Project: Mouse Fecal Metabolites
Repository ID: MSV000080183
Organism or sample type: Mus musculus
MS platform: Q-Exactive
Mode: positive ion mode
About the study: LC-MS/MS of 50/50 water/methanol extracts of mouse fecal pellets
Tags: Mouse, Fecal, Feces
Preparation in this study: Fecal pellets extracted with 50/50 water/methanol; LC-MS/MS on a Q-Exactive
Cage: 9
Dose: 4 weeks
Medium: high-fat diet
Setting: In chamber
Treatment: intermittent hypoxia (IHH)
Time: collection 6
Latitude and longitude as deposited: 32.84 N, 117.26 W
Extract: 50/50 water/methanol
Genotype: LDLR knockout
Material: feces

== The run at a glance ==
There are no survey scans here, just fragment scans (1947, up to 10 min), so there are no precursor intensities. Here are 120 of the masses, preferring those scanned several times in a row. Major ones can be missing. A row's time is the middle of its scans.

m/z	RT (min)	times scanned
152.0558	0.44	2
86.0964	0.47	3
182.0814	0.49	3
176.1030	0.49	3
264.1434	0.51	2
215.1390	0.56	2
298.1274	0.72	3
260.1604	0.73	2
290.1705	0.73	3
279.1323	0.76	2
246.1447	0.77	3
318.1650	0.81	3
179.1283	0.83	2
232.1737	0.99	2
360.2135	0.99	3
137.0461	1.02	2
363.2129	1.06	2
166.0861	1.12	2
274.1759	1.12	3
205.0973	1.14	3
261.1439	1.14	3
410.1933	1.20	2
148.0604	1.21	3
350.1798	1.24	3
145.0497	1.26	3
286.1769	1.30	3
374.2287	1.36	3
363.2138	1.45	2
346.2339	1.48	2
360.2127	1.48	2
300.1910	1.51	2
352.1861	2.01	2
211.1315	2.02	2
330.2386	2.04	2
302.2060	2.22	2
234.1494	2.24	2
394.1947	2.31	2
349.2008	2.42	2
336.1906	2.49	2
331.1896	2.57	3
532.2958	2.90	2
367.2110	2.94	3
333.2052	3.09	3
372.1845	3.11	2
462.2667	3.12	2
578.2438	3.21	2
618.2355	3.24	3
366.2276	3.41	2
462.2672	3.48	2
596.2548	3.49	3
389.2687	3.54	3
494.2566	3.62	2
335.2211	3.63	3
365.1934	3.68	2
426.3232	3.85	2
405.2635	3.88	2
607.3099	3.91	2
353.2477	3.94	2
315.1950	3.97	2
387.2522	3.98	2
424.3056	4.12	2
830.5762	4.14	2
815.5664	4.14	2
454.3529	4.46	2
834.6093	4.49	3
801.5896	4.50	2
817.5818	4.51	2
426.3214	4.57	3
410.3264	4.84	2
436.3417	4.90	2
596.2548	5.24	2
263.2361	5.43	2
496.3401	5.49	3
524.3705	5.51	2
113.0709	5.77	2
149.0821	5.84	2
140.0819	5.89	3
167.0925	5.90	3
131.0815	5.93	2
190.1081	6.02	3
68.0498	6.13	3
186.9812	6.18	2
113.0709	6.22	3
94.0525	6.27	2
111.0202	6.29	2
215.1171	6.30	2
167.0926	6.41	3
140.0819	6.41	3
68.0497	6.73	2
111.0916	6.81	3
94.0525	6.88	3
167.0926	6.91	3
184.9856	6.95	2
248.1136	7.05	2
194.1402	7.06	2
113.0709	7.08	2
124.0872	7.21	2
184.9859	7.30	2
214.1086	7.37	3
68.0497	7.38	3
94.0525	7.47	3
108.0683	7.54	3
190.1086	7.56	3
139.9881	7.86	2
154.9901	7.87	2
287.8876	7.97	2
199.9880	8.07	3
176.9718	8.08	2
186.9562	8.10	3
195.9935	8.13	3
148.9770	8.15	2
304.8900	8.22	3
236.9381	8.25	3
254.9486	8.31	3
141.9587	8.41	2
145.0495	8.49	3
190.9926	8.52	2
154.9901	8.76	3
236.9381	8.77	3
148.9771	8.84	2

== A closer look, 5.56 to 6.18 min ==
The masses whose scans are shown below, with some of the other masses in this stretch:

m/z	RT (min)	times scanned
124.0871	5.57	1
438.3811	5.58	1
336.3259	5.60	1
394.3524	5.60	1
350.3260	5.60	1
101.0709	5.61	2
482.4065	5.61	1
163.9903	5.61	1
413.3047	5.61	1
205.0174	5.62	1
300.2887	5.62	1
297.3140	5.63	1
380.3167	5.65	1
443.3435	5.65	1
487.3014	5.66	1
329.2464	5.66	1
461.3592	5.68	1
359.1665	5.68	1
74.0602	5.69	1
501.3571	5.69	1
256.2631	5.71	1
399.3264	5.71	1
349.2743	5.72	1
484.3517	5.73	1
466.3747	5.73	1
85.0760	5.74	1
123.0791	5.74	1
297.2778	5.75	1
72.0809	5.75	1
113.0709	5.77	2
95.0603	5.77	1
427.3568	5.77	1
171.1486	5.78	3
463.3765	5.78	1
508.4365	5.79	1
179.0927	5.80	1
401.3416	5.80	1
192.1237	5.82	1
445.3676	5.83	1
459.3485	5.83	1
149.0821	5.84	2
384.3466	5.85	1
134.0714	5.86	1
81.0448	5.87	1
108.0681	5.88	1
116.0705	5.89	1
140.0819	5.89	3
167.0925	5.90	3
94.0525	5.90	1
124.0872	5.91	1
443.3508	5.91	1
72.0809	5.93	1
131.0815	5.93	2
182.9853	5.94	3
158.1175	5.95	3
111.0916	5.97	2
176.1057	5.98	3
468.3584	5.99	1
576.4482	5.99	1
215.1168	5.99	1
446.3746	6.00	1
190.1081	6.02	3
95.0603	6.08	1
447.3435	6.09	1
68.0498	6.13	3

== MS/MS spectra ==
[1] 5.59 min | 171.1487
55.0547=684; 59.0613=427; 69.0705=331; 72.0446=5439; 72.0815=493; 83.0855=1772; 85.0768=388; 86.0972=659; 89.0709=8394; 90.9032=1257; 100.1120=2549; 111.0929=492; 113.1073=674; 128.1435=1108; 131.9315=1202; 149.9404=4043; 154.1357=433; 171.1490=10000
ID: Ion C9H19N2O+, likely [M+H]+ of C9H18N2O; structure open.
Peak formulas, by exact mass:
55.0547: C4H7+ (C5H12N2O lost)
59.0613: C2H7N2+ (C7H12O lost)
72.0446: C3H6NO+ (C6H13N lost)
72.0815: C4H10N+ (C5H9NO lost)
83.0855: C6H11+ (C3H8N2O lost)
85.0768: C4H9N2+ (C5H10O lost)
86.0972: C5H12N+ (C4H7NO lost)
89.0709: C3H9N2O+ (C6H10 lost)
100.1120: C6H14N+ (C3H5NO lost)
111.0929: C6H11N2+ (C3H8O lost)
113.1073: C6H13N2+ (C3H6O lost)
128.1435: C8H18N+ (HNCO lost)
171.1490: C9H19N2O+ (precursor)

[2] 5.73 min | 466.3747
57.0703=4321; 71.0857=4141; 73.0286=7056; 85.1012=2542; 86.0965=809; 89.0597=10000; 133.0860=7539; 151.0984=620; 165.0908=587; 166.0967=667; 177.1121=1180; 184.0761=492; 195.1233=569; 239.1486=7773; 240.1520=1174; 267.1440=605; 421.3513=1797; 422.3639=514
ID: Ion C24H52NO7+, likely [M+NH4]+ of C24H48O7; structure open. Likely class: Carboxylic acids and derivatives. A better scan would help confirm this.
Chance of each structure for C24H48O7 [M+NH4]+:
CCCCCCCCCCCCCC(=O)OCCOCCOCCOCCOCCO (0.06)
CCCCCCCCCCCCCOCCOCCOCCOCCOCCOC=O (in silico) (0.05)
CCCCCCCCCCCCOCCOCCOCCOCCOCCOC(C)=O (0.03)
not listed (0.86)
Peak formulas, by exact mass:
57.0703: C4H9+
71.0857: C5H11+
73.0286: C3H5O2+
85.1012: C6H13+
165.0908: C10H13O2+
195.1233: C8H19O5+
239.1486: C10H23O6+
267.1440: C11H23O7+ (C13H29N lost)
421.3513: C23H49O6+ (CH3NO lost)

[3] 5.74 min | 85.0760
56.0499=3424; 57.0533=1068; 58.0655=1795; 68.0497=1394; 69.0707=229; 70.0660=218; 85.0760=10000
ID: The ion is C4H9N2+.
Peak formulas, by exact mass:
56.0499: C3H6N+ (CH3N lost)
58.0655: C3H8N+ (HCN lost)
68.0497: C4H6N+ (NH3 lost)
85.0760: C4H9N2+ (precursor)

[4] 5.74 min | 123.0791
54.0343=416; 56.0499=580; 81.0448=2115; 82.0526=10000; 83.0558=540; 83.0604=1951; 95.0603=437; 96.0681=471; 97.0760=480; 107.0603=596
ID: Small ions: 107.0603 C6H7N2+, 83.0604 C4H7N2+, 81.0448 C4H5N2+, 56.0499 C3H6N+. No formula scored well. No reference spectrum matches.

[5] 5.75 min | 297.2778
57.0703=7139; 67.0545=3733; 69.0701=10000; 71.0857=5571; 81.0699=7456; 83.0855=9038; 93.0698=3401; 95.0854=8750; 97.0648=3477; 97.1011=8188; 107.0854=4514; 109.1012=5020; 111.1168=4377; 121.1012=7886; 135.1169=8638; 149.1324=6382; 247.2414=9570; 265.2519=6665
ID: Tentatively the lipid FA 18:1 methyl ester (C19H36O2, [M+H]+).
Peak formulas, by exact mass:
57.0703: C4H9+
67.0545: C5H7+
69.0701: C5H9+
71.0857: C5H11+
81.0699: C6H9+
83.0855: C6H11+
93.0698: C7H9+
95.0854: C7H11+
97.0648: C6H9O+
97.1011: C7H13+
107.0854: C8H11+
109.1012: C8H13+ (C11H24O2 lost)
111.1168: C8H15+ (C11H22O2 lost)
121.1012: C9H13+
135.1169: C10H15+
149.1324: C11H17+
247.2414: C18H31+
265.2519: C18H33O+ (CH4O lost)

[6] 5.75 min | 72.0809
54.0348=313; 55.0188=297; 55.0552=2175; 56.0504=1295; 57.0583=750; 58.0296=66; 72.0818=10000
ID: Ion C4H10N+, likely [M+H]+ of C4H9N; structure open.
Chance of each structure for C4H9N [M+H]+:
Pyrrolidine, C1CCNC1 (0.26)
3-Buten-1-amine, C=CCCN (0.08)
cyclopropyl(methanidyl)azanium, [CH2-][NH2+]C1CC1 (0.03)
not listed (0.63)
Peak formulas, by exact mass:
55.0552: C4H7+ (NH3 lost)
56.0504: C3H6N+ (CH4 lost)
72.0818: C4H10N+ (precursor)

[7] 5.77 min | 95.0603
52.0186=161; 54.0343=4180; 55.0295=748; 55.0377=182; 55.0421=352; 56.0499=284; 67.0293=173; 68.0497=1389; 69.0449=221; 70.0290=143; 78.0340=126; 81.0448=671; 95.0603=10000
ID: The ion is C5H7N2+.
Peak formulas, by exact mass:
54.0343: C3H4N+ (C2H3N lost)
55.0295: C2H3N2+ (C3H4 lost)
56.0499: C3H6N+ (C2HN lost)
67.0293: C3H3N2+ (C2H4 lost)
68.0497: C4H6N+ (HCN lost)
69.0449: C3H5N2+ (C2H2 lost)
81.0448: C4H5N2+ (CH2 lost)
95.0603: C5H7N2+ (precursor)

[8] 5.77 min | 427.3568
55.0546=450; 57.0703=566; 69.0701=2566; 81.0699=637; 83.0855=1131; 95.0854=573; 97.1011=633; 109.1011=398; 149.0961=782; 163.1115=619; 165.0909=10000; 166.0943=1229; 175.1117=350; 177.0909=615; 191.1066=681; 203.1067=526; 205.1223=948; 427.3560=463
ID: Ion C29H47O2+, likely [M+H]+ of C29H46O2; structure open. Likely class: Prenol lipids.
Chance of each structure for C29H46O2 [M+H]+:
CC(C)=CCCC(C)=CCCC(C)CCCC1(C)CCc2c(C)c(O)c(C)c(C)c2O1 (0.49)
not listed (0.51)
Peak formulas, by exact mass:
55.0546: C4H7+
57.0703: C4H9+
69.0701: C5H9+
81.0699: C6H9+
83.0855: C6H11+
95.0854: C7H11+
97.1011: C7H13+
149.0961: C10H13O+
163.1115: C11H15O+
165.0909: C10H13O2+
177.0909: C11H13O2+
191.1066: C12H15O2+
203.1067: C13H15O2+
205.1223: C13H17O2+
427.3560: C29H47O2+ (precursor)

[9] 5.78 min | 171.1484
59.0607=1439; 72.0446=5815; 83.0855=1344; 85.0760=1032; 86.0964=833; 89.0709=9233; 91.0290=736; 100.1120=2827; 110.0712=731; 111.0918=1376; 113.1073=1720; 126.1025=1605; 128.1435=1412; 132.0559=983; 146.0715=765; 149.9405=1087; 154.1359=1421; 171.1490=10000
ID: Tentatively 3-Cyclohexyl-1,1-dimethylurea, CN(C)C(=O)NC1CCCCC1 (C9H18N2O, [M+H]+).
Chance of each structure for C9H18N2O [M+H]+:
3-Cyclohexyl-1,1-dimethylurea, CN(C)C(=O)NC1CCCCC1 (0.63)
not listed (0.37)
Peak formulas, by exact mass:
59.0607: C2H7N2+ (C7H12O lost)
72.0446: C3H6NO+ (C6H13N lost)
83.0855: C6H11+ (C3H8N2O lost)
85.0760: C4H9N2+ (C5H10O lost)
86.0964: C5H12N+ (C4H7NO lost)
89.0709: C3H9N2O+ (C6H10 lost)
100.1120: C6H14N+ (C3H5NO lost)
111.0918: C6H11N2+ (C3H8O lost)
113.1073: C6H13N2+ (C3H6O lost)
128.1435: C8H18N+ (HNCO lost)
171.1490: C9H19N2O+ (precursor)

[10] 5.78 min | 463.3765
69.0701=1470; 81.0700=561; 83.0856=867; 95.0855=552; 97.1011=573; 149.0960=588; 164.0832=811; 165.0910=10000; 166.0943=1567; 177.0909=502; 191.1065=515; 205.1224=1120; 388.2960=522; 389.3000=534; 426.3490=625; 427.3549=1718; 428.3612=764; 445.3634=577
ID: [M+H]+ of C29H50O4; a weak lead is Cc1c(C)c2c(c(C)c1O)CCC(C)(CCCC(C)CCCC(C)(O)CCCC(C)(C)O)O2 or something close to it. Likely class: Prenol lipids.
Chance of each structure for C29H50O4 [M+H]+:
Cc1c(C)c2c(c(C)c1O)CCC(C)(CCCC(C)CCCC(C)(O)CCCC(C)(C)O)O2 (0.15)
Cc1c(C)c2c(c(C)c1O)CCC(C)(CCCC(C)CC(O)CC(C)CCCC(C)(C)O)O2 (0.05)
not listed (0.80)
Peak formulas, by exact mass:
69.0701: C5H9+
81.0700: C6H9+
83.0856: C6H11+
95.0855: C7H11+
97.1011: C7H13+
149.0960: C10H13O+
165.0910: C10H13O2+
177.0909: C11H13O2+
191.1065: C12H15O2+
205.1224: C13H17O2+
427.3549: C29H47O2+ (2 H2O lost)

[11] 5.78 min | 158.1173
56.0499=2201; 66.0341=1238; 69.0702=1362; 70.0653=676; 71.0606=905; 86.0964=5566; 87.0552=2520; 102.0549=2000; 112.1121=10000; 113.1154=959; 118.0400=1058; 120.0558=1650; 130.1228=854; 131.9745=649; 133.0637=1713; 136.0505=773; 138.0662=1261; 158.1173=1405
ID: Ion C8H16NO2+, likely [M+H]+ of C8H15NO2; structure open.
Chance of each structure for C8H15NO2 [M+H]+:
2-methyl-4-(2-methylpropyl)-1,3-oxazolidin-5-one, CC(C)CC1NC(C)OC1=O (0.19)
not listed (0.81)
Peak formulas, by exact mass:
56.0499: C3H6N+ (C5H10O2 lost)
66.0341: C4H4N+
69.0702: C5H9+ (C3H7NO2 lost)
70.0653: C4H8N+ (C4H8O2 lost)
86.0964: C5H12N+ (C3H4O2 lost)
102.0549: C4H8NO2+ (C4H8 lost)
112.1121: C7H14N+ (CH2O2 lost)
130.1228: C7H16NO+ (CO lost)
158.1173: C8H16NO2+ (precursor)

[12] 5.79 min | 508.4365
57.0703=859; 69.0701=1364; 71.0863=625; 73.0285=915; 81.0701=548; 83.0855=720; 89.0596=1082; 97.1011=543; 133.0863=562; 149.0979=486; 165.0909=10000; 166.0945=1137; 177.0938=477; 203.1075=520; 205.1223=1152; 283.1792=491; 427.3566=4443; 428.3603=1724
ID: Ion C31H58NO4+, likely [M+NH4]+ of C31H54O4; structure open. Likely class: Prenol lipids.
Peak formulas, by exact mass:
57.0703: C4H9+
69.0701: C5H9+
71.0863: C5H11+
73.0285: C3H5O2+
81.0701: C6H9+
83.0855: C6H11+
97.1011: C7H13+
165.0909: C10H13O2+
203.1075: C13H15O2+
205.1223: C13H17O2+
427.3566: C29H47O2+

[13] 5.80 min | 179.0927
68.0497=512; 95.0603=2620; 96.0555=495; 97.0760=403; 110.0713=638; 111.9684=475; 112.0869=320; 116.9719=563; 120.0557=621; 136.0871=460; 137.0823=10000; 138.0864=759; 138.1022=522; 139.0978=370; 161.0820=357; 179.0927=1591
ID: Ion C8H11N4O+, likely [M+H]+ of C8H10N4O; structure open.
Peak formulas, by exact mass:
68.0497: C4H6N+ (C4H5N3O lost)
95.0603: C5H7N2+ (C3H4N2O lost)
96.0555: C4H6N3+ (C4H5NO lost)
97.0760: C5H9N2+ (C3H2N2O lost)
110.0713: C5H8N3+ (C3H3NO lost)
120.0557: C6H6N3+ (C2H5NO lost)
136.0871: C7H10N3+ (HNCO lost)
137.0823: C6H9N4+ (C2H2O lost)
179.0927: C8H11N4O+ (precursor)

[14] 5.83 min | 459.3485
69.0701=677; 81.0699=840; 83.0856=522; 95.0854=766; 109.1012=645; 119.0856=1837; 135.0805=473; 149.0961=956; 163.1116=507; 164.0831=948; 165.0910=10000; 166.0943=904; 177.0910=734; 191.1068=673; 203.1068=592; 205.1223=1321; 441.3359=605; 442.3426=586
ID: Ion C29H47O4+, likely [M+H]+ of C29H46O4; structure open. Likely class: Prenol lipids.
Chance of each structure for C29H46O4 [M+H]+:
CC(=CCCC(C)CCCC(C)CCCC1(C)CCc2c(C)c(O)c(C)c(C)c2O1)C(=O)O (in silico) (0.09)
Cc1c(C)c2c(c(C=O)c1O)CCC(C)(C(=O)CCC(C)CCCC(C)CCCC(C)C)O2 (0.07)
Cc1c(C)c2c(c(C)c1OCCCCC(=O)O)CCC(C)(C=CCC(C)CCCC(C)C)O2 (0.04)
not listed (0.80)
Peak formulas, by exact mass:
69.0701: C5H9+
81.0699: C6H9+
83.0856: C6H11+
95.0854: C7H11+
109.1012: C8H13+
119.0856: C9H11+
135.0805: C9H11O+
149.0961: C10H13O+
163.1116: C11H15O+
165.0910: C10H13O2+
177.0910: C11H13O2+
191.1068: C12H15O2+
203.1068: C13H15O2+
205.1223: C13H17O2+
441.3359: C29H45O3+ (H2O lost)

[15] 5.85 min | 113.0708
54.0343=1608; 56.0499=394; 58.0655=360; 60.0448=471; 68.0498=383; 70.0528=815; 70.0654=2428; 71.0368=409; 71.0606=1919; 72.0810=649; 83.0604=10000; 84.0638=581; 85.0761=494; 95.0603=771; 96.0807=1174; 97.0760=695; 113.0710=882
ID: Ion C5H9N2O+, likely [M+H]+ of C5H8N2O; structure open.
Peak formulas, by exact mass:
54.0343: C3H4N+ (C2H5NO lost)
60.0448: C2H6NO+ (C3H3N lost)
70.0654: C4H8N+ (HNCO lost)
71.0606: C3H7N2+ (C2H2O lost)
83.0604: C4H7N2+ (CH2O lost)
85.0761: C4H9N2+ (CO lost)
95.0603: C5H7N2+ (H2O lost)
113.0710: C5H9N2O+ (precursor)

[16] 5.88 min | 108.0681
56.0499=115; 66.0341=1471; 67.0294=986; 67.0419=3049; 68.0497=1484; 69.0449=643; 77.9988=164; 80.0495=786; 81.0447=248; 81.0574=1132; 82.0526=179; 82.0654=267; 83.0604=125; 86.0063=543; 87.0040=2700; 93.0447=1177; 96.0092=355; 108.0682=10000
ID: Precursor loses HCN to 81.0574. Small ions: 93.0447 C5H5N2+, 81.0447 C4H5N2+, 80.0495 C5H6N+, 69.0449 C3H5N2+, 68.0497 C4H6N+, 67.0294 C3H3N2+, 66.0341 C4H4N+. No formula scored well. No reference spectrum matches.

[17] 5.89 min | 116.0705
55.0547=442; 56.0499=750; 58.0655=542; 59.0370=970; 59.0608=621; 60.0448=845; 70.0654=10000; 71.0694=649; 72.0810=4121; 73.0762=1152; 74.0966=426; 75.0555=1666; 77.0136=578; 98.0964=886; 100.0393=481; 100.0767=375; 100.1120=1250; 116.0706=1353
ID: Likely Proline, O=C(O)C1CCCN1 (C5H9NO2, [M+H]+). Likely class: Carboxylic acids and derivatives.
Chance of each structure for C5H9NO2 [M+H]+:
Proline, O=C(O)C1CCCN1 (0.71)
2-(prop-1-enylamino)acetic acid, CC=CNCC(=O)O (0.05)
not listed (0.24)
Peak formulas, by exact mass:
55.0547: C4H7+ (CH3NO2 lost)
56.0499: C3H6N+ (C2H4O2 lost)
58.0655: C3H8N+ (C2H2O2 lost)
60.0448: C2H6NO+ (C3H4O lost)
70.0654: C4H8N+ pyrrolinium (proline/pyrrolidine immonium)
72.0810: C4H10N+ (CO2 lost)
100.0393: C4H6NO2+ (CH4 lost)
116.0706: C5H10NO2+ (precursor)

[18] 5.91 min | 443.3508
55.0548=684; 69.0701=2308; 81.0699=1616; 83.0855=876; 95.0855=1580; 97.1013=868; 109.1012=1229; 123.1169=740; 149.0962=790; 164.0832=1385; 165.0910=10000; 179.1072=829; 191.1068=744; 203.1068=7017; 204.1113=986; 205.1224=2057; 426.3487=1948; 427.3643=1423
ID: Best ion formula, uncertain: C29H47O3+.
Chance of each structure:
CC(=CCCC(C)(O)C=Cc1c(C)c(O)c(C)c(C)c1O)CCC=C(C)CCCC(C)C as [M+H]+ (0.12)
Cc1c(C)c2c(c(C)c1O)C=CC(C)(CCCC(C)CCCC(C)CCC1OC1(C)C)O2 as [M+H]+ (in silico) (0.06)
13'-carboxy-alpha-tocopherol, Cc1c(C)c2c(c(C)c1O)CCC(C)(CCCC(C)CCCC(C)CCCC(C)C(=O)O)O2 as [M+H-H2O]+ (0.05)
not listed (0.77)
Peak formulas, by exact mass:
55.0548: C4H7+
69.0701: C5H9+
81.0699: C6H9+
83.0855: C6H11+
95.0855: C7H11+
97.1013: C7H13+
109.1012: C8H13+
123.1169: C9H15+
149.0962: C10H13O+
164.0832: C10H12O2+•
165.0910: C10H13O2+
179.1072: C11H15O2+
191.1068: C12H15O2+
203.1068: C13H15O2+
205.1224: C13H17O2+
426.3487: C29H46O2+•

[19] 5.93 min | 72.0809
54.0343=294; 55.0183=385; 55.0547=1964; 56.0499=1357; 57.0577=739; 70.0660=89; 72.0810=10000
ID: Ion C4H10N+, likely [M+H]+ of C4H9N; structure open.
Chance of each structure for C4H9N [M+H]+:
Pyrrolidine, C1CCNC1 (0.26)
3-Buten-1-amine, C=CCCN (0.08)
cyclopropyl(methanidyl)azanium, [CH2-][NH2+]C1CC1 (0.03)
not listed (0.63)
Peak formulas, by exact mass:
55.0547: C4H7+ (NH3 lost)
56.0499: C3H6N+ (CH4 lost)
72.0810: C4H10N+ (precursor)

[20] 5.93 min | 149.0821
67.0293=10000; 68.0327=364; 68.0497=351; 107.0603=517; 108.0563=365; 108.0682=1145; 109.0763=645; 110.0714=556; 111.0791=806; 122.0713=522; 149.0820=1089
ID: Ion C7H9N4+, likely [M+H]+ of C7H8N4; structure open.
Chance of each structure for C7H8N4 [M+H]+:
(2,6-dimethylpyrimidin-4-yl)cyanamide, Cc1cc(NC#N)nc(C)n1 (0.40)
(4,6-Dimethylpyrimidin-2-yl)cyanamide, Cc1cc(C)nc(NC#N)n1 (0.14)
5,7-dimethyl-[1,2,4]triazolo[1,5-a]pyrimidine, Cc1cc(C)n2ncnc2n1 (0.10)
not listed (0.36)
Peak formulas, by exact mass:
67.0293: C3H3N2+ (C4H6N2 lost)
107.0603: C6H7N2+ (CH2N2 lost)
108.0682: C6H8N2+•
109.0763: C6H9N2+ (CN2 lost)
110.0714: C5H8N3+ (C2HN lost)
122.0713: C6H8N3+ (HCN lost)
149.0820: C7H9N4+ (precursor)

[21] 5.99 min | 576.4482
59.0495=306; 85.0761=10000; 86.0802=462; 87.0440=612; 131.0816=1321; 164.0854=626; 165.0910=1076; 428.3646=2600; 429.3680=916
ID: Small ions: 87.0440 C4H7O2+, 85.0761 C4H9N2+. No formula scored well. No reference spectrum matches.

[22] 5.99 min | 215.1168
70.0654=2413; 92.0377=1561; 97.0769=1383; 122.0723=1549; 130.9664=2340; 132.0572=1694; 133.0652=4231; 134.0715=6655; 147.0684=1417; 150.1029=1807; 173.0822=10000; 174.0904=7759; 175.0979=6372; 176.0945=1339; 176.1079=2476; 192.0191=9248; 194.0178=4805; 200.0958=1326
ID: Small ions: 97.0769 C5H9N2+, 70.0654 C4H8N+. Often a marker: 70.0654 (proline immonium); isomers are possible. No formula scored well. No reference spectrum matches.

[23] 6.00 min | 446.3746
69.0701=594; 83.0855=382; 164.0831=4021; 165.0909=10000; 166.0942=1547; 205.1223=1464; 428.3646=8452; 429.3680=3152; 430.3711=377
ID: Precursor loses H2O to 428.3646. Tentative formulas, best first: C27H48N3O2+, score 0.70; C25H53NO3P+, score 0.10. Top candidate: [M+H]+ of C27H47N3O2. Under C27H48N3O2+: fragment formulas: 428.3646 C27H46N3O+, 205.1223 C13H17O2+, 165.0909 C10H13O2+, 69.0701 C5H9+. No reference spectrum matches.

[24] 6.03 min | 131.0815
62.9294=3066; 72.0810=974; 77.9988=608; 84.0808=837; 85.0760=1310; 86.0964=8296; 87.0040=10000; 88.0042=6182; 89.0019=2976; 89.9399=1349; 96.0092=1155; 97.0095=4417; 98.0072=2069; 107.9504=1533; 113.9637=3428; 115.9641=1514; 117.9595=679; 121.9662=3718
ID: The ion is C5H11N2O2+. A better scan would help confirm this. Some main peaks are unassigned, so the spectrum may be mixed.

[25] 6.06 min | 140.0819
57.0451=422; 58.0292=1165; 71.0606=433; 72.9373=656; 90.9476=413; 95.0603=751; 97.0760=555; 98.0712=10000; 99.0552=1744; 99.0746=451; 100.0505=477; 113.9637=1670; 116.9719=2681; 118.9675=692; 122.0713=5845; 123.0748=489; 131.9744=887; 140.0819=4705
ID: Ion C6H10N3O+, likely [M+H]+ of C6H9N3O; structure open.
Peak formulas, by exact mass:
57.0451: C2H5N2+ (C4H5NO lost)
58.0292: C2H4NO+ (C4H6N2 lost)
71.0606: C3H7N2+ (C3H3NO lost)
95.0603: C5H7N2+ (CH3NO lost)
97.0760: C5H9N2+ (HNCO lost)
98.0712: C4H8N3+ (C2H2O lost)
99.0552: C4H7N2O+ (C2H3N lost)
100.0505: C3H6N3O+ (C3H4 lost)
122.0713: C6H8N3+ (H2O lost)
140.0819: C6H10N3O+ (precursor)

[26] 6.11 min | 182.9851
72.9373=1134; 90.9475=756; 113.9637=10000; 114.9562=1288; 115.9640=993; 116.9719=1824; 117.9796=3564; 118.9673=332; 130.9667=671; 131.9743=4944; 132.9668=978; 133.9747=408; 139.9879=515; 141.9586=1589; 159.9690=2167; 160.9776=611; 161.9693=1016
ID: Reads as inorganic or metal-containing ion.

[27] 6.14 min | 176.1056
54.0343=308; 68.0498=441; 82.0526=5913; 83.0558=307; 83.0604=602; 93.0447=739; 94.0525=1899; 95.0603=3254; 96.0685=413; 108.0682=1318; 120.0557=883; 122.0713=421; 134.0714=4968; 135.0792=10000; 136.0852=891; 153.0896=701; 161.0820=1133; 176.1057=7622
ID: Best ion formula, uncertain: C11H14NO+. This spectrum alone may not be enough to confirm it.
Peak formulas, by exact mass:
68.0498: C4H6N+ (C7H8O lost)
134.0714: C9H10O+•
135.0792: C9H11O+ (C2H3N lost)
176.1057: C11H14NO+ (precursor)

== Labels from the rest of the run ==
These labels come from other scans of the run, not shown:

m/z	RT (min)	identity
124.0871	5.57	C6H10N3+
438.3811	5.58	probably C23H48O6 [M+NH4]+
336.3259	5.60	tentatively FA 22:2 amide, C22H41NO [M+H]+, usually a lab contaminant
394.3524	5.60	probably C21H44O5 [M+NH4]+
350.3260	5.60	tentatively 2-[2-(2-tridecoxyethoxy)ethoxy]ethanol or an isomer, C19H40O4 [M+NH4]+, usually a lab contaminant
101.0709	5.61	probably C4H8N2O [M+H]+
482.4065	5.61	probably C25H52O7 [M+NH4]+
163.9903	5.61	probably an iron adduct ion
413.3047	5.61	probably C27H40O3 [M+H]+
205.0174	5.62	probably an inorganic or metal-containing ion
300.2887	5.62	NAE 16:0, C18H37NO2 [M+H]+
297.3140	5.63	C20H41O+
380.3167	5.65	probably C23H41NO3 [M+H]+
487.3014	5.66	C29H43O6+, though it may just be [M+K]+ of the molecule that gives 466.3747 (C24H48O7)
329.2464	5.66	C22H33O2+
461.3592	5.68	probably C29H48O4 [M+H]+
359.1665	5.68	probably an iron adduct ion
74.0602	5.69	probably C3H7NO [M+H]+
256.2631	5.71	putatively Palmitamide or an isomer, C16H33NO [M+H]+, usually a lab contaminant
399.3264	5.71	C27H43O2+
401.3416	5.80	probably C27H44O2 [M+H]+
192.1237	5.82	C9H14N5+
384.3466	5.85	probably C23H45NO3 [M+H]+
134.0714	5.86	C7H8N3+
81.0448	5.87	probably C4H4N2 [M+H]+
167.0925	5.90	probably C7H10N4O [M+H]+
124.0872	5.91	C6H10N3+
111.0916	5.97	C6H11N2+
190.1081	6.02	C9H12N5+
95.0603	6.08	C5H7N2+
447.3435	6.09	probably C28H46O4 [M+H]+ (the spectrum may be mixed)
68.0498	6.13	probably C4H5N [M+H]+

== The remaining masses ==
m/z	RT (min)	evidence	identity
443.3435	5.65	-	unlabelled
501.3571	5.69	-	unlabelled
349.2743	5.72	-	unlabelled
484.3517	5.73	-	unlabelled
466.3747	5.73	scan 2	probably C24H48O7 [M+NH4]+
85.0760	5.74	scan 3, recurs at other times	C4H9N2+ (perhaps background, or a peak's tail)
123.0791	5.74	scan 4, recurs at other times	unlabelled (perhaps background, or a peak's tail)
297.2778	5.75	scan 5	tentatively FA 18:1 methyl ester, C19H36O2 [M+H]+
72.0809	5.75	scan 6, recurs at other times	probably C4H9N [M+H]+ (perhaps background, or a peak's tail)
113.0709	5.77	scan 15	probably C5H8N2O [M+H]+
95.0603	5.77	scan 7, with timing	probably [M+H-H2O]+ of the molecule that gives 113.0709 (C5H8N2O)
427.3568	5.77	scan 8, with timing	probably [M+H-2H2O]+ of the molecule that gives 463.3765 (C29H50O4)
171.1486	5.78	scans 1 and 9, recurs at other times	tentatively 3-Cyclohexyl-1,1-dimethylurea, C9H18N2O [M+H]+ (perhaps background, or a peak's tail)
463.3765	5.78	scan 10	tentatively Cc1c(C)c2c(c(C)c1O)CCC(C)(CCCC(C)CCCC(C)(O)CCCC(C)(C)O)O2 or an isomer, C29H50O4 [M+H]+
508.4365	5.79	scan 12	probably C31H54O4 [M+NH4]+
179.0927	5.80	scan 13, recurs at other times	probably C8H10N4O [M+H]+ (perhaps background, or a peak's tail)
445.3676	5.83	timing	probably [M+H-H2O]+ of the molecule that gives 463.3765 (C29H50O4)
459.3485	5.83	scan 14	probably C29H46O4 [M+H]+
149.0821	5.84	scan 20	probably C7H8N4 [M+H]+
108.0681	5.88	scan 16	unlabelled
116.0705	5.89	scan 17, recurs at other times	likely Proline, C5H9NO2 [M+H]+ (perhaps background, or a peak's tail)
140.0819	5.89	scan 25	probably C6H9N3O [M+H]+
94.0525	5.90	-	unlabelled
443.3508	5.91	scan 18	tentatively C29H47O3+
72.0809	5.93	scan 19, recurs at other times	probably C4H9N [M+H]+ (perhaps background, or a peak's tail)
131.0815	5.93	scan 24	probably C5H11N2O2+ (the spectrum may be mixed)
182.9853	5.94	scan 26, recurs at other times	probably an inorganic or metal-containing ion (perhaps background, or a peak's tail)
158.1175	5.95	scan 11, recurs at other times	probably C8H15NO2 [M+H]+ (perhaps background, or a peak's tail)
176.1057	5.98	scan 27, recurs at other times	tentatively C11H14NO+ (perhaps background, or a peak's tail)
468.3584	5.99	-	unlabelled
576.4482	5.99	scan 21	unlabelled
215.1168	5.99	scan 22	unlabelled
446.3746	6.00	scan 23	unlabelled

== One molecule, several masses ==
- At 5.77 min, 2 masses probably come from one molecule, C5H8N2O: 113.0709 [M+H]+ and 95.0603 [M+H-H2O]+.
- At 5.78 min, 3 masses probably come from one molecule, tentatively Cc1c(C)c2c(c(C)c1O)CCC(C)(CCCC(C)CCCC(C)(O)CCCC(C)(C)O)O2 or an isomer (C29H50O4): 463.3765 [M+H]+, 445.3676 [M+H-H2O]+ and 427.3568 [M+H-2H2O]+.